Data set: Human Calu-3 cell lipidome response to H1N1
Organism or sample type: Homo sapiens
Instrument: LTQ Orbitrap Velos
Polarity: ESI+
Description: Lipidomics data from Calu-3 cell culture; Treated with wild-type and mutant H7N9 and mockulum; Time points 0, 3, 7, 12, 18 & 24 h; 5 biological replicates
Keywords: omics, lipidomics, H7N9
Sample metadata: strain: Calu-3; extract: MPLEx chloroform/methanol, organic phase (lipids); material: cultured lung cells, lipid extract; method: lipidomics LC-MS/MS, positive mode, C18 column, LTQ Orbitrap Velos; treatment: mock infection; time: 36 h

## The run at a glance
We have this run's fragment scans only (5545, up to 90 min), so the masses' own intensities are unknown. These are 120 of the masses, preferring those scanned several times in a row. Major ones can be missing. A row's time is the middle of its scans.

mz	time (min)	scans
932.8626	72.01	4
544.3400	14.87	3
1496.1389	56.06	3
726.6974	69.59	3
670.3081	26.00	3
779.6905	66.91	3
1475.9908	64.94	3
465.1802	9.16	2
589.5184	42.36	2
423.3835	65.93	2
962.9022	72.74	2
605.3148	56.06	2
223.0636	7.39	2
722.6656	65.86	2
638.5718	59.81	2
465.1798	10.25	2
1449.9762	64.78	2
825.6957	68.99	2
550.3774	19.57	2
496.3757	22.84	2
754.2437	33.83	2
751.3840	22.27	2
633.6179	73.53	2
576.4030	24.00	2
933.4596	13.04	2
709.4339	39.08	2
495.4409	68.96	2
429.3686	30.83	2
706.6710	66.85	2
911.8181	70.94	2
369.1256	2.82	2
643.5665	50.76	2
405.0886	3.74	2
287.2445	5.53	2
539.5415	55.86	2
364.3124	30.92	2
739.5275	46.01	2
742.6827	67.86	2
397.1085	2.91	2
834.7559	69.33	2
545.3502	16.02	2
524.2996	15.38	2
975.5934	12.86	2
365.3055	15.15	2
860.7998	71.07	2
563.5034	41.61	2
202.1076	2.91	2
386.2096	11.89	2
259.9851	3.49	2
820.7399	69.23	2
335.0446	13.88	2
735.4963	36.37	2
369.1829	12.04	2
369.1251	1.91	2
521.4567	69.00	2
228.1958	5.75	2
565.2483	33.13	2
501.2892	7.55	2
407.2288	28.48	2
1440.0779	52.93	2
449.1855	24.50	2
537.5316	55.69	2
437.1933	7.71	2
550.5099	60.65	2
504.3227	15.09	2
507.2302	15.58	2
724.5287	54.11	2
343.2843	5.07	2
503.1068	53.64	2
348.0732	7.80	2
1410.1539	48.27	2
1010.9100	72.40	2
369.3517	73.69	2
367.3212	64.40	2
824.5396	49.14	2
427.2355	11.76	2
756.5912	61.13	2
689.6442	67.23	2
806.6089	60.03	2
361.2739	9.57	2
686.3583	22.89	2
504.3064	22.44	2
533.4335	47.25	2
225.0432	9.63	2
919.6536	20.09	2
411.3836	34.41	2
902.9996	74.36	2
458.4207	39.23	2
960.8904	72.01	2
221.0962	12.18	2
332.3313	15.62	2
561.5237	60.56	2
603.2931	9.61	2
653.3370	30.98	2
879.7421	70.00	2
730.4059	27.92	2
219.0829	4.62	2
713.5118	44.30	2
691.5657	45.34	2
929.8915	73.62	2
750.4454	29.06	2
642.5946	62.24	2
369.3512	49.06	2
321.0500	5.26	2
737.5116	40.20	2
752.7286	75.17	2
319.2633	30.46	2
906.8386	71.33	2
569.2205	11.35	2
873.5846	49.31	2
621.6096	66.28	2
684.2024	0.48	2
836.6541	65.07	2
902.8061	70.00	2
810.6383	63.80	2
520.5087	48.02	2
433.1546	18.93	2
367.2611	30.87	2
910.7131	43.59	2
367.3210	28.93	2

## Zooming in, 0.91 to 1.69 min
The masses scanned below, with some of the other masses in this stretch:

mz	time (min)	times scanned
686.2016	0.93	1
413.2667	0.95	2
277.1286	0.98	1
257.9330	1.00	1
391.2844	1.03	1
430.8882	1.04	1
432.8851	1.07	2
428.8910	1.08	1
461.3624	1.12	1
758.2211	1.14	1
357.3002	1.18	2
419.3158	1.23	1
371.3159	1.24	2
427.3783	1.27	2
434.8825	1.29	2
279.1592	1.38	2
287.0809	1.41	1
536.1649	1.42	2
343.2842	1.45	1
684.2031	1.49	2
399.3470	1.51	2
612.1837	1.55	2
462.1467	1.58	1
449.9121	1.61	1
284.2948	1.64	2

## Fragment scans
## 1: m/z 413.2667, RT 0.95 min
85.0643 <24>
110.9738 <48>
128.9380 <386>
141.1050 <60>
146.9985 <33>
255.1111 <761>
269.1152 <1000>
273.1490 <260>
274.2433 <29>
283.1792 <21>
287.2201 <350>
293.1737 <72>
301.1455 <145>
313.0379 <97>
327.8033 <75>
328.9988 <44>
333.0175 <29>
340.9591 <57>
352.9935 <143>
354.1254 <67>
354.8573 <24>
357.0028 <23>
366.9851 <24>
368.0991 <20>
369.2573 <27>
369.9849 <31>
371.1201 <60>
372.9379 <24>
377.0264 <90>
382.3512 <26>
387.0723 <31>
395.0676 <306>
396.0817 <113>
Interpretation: Tentative composition C24H38NaO4+.

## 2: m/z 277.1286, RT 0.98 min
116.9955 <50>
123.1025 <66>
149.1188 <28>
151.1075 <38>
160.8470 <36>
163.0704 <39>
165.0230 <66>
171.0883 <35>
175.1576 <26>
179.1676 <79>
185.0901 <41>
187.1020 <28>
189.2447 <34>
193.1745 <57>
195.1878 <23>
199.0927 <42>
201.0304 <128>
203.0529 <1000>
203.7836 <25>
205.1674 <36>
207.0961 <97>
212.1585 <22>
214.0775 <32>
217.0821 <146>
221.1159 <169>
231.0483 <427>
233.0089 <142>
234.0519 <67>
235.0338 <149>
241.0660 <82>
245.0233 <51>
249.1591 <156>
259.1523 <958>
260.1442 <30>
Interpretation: Tentative composition C12H21O7+. This scan alone may not settle the call. Some main peaks are unassigned, so the spectrum may be mixed.

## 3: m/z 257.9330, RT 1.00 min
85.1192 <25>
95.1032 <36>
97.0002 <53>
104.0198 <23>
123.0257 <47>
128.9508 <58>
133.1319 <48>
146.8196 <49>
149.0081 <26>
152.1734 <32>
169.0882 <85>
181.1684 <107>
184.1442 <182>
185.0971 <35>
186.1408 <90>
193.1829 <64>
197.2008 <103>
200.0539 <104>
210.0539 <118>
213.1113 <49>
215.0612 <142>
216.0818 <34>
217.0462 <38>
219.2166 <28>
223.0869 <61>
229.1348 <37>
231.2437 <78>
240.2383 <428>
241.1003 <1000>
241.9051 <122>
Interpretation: Reads as inorganic or metal-containing ion. This scan alone may not settle the call.

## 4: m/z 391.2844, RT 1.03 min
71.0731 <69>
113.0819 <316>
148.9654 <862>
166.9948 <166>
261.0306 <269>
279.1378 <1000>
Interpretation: Tentative composition C24H39O4+. This scan alone may not settle the call. Some main peaks are unassigned, so the spectrum may be mixed.

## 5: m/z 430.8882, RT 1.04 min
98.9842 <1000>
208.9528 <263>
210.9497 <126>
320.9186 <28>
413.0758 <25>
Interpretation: Reads as inorganic or metal-containing ion.

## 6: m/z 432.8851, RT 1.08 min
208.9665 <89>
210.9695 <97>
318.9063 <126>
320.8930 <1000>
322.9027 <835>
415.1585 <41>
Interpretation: Reads as inorganic or metal-containing ion.

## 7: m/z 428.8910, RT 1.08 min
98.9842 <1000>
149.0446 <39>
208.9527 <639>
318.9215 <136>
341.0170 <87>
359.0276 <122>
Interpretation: Likely Tris(1,3-dichloro-2-propyl) phosphate, O=P(OC(CCl)CCl)(OC(CCl)CCl)OC(CCl)CCl or a close isomer (C9H15Cl6O4P, [M+H]+). Likely class: Organic phosphoric acids and derivatives.
Fragment ions:
  208.9527 C3H8Cl2O4P+
Structure candidates for C9H15Cl6O4P [M+H]+, most likely first:
  40% Tris(1,3-dichloro-2-propyl) phosphate, O=P(OC(CCl)CCl)(OC(CCl)CCl)OC(CCl)CCl
  60% something else

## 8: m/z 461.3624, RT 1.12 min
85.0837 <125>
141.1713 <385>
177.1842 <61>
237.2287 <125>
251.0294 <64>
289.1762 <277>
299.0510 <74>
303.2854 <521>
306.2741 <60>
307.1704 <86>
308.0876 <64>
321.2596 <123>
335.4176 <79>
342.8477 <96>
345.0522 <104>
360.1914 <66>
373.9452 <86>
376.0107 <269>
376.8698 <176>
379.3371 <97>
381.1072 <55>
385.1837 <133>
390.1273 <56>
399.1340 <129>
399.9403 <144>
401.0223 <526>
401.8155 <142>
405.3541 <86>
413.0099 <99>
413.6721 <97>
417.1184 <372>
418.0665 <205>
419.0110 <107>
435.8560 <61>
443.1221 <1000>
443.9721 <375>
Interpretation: Tentative composition C29H49O4+. Some main peaks are unassigned, so the spectrum may be mixed.

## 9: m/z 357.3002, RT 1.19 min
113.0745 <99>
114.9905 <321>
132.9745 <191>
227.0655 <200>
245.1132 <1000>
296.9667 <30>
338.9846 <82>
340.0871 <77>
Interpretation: The ion is C21H41O4+. This scan alone may not settle the call. Some main peaks are unassigned, so the spectrum may be mixed.

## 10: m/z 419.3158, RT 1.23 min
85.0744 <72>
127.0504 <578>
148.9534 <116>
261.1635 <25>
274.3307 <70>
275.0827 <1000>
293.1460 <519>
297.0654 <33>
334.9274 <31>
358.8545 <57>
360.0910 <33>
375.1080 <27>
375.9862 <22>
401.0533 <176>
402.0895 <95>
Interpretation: Tentative composition C26H43O4+. This scan alone may not settle the call. Some main peaks are unassigned, so the spectrum may be mixed.

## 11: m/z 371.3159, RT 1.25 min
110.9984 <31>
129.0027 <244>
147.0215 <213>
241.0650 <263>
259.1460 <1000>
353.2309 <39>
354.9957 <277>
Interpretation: The ion is C22H43O4+. This scan alone may not settle the call. Some main peaks are unassigned, so the spectrum may be mixed.

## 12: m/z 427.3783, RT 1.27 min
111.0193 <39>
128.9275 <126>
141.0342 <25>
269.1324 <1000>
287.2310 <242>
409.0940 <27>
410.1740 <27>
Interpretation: Tentative composition C26H51O4+. Some main peaks are unassigned, so the spectrum may be mixed.

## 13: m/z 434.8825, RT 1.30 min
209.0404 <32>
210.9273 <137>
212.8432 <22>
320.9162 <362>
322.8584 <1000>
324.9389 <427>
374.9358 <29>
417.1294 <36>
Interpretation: Reads as inorganic or metal-containing ion.

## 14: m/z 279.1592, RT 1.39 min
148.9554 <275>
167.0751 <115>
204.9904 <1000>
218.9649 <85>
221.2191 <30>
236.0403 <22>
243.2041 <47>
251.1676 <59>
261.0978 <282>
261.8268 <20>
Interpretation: The ion is C16H23O4+. This scan alone may not settle the call. Some main peaks are unassigned, so the spectrum may be mixed.

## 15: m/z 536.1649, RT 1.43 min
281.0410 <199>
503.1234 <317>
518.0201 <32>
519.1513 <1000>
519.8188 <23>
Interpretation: Reads as siloxane background ion. This scan alone may not settle the call.

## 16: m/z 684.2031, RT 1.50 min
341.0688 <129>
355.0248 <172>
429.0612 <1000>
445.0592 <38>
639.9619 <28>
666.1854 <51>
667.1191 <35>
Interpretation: Reads as siloxane background ion. This scan alone may not settle the call.

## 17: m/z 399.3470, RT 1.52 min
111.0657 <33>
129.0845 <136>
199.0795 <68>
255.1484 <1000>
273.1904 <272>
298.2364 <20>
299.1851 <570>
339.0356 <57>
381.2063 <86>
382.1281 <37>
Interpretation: The ion is C24H47O4+. This scan alone may not settle the call. Some main peaks are unassigned, so the spectrum may be mixed.

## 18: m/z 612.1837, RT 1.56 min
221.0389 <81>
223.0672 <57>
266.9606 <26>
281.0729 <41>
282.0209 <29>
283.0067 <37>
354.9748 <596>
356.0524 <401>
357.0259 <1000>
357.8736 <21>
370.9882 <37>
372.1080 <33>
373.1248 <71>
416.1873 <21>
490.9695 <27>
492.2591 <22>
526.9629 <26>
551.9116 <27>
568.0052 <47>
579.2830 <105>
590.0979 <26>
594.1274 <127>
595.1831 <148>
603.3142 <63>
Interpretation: Reads as siloxane background ion. This scan alone may not settle the call.

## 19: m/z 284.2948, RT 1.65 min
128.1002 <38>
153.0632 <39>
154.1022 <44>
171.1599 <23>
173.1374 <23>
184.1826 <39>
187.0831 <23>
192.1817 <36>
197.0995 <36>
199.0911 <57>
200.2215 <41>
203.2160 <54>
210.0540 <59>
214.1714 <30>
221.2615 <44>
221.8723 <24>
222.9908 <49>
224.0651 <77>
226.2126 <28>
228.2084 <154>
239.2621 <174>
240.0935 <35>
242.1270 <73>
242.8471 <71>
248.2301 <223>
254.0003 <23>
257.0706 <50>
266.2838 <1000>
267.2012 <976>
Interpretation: C18H38NO+; most likely C18H37NO as [M+H]+. No structure assigned.

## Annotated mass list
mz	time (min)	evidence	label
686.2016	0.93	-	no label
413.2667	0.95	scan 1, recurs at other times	tentatively C24H38NaO4+ (perhaps background, or a peak's tail)
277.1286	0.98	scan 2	tentatively C12H21O7+ (the spectrum may be mixed)
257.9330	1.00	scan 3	probably an inorganic or metal-containing ion
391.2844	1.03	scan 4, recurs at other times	tentatively C24H39O4+ (the spectrum may be mixed) (perhaps background, or a peak's tail)
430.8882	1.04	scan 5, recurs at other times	probably an inorganic or metal-containing ion (perhaps background, or a peak's tail)
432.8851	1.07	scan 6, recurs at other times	probably an inorganic or metal-containing ion (perhaps background, or a peak's tail)
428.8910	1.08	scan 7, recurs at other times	likely Tris(1,3-dichloro-2-propyl) phosphate or an isomer, C9H15Cl6O4P [M+H]+, usually a lab contaminant (perhaps background, or a peak's tail)
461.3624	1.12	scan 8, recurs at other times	tentatively C29H49O4+ (the spectrum may be mixed) (perhaps background, or a peak's tail)
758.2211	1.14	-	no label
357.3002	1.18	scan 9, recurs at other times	probably C21H41O4+ (the spectrum may be mixed) (perhaps background, or a peak's tail)
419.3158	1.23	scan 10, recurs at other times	tentatively C26H43O4+ (the spectrum may be mixed) (perhaps background, or a peak's tail)
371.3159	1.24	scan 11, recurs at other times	probably C22H43O4+ (the spectrum may be mixed) (perhaps background, or a peak's tail)
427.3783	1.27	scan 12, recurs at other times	tentatively C26H51O4+ (the spectrum may be mixed) (perhaps background, or a peak's tail)
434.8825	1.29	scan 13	probably an inorganic or metal-containing ion
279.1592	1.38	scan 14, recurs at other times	probably C16H23O4+ (the spectrum may be mixed) (perhaps background, or a peak's tail)
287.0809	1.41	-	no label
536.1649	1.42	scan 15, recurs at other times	probably a siloxane background ion (perhaps background, or a peak's tail)
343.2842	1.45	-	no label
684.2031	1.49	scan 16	probably a siloxane background ion
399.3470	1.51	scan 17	probably C24H47O4+ (the spectrum may be mixed)
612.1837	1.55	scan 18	probably a siloxane background ion
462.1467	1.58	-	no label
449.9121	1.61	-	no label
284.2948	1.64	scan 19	probably C18H37NO [M+H]+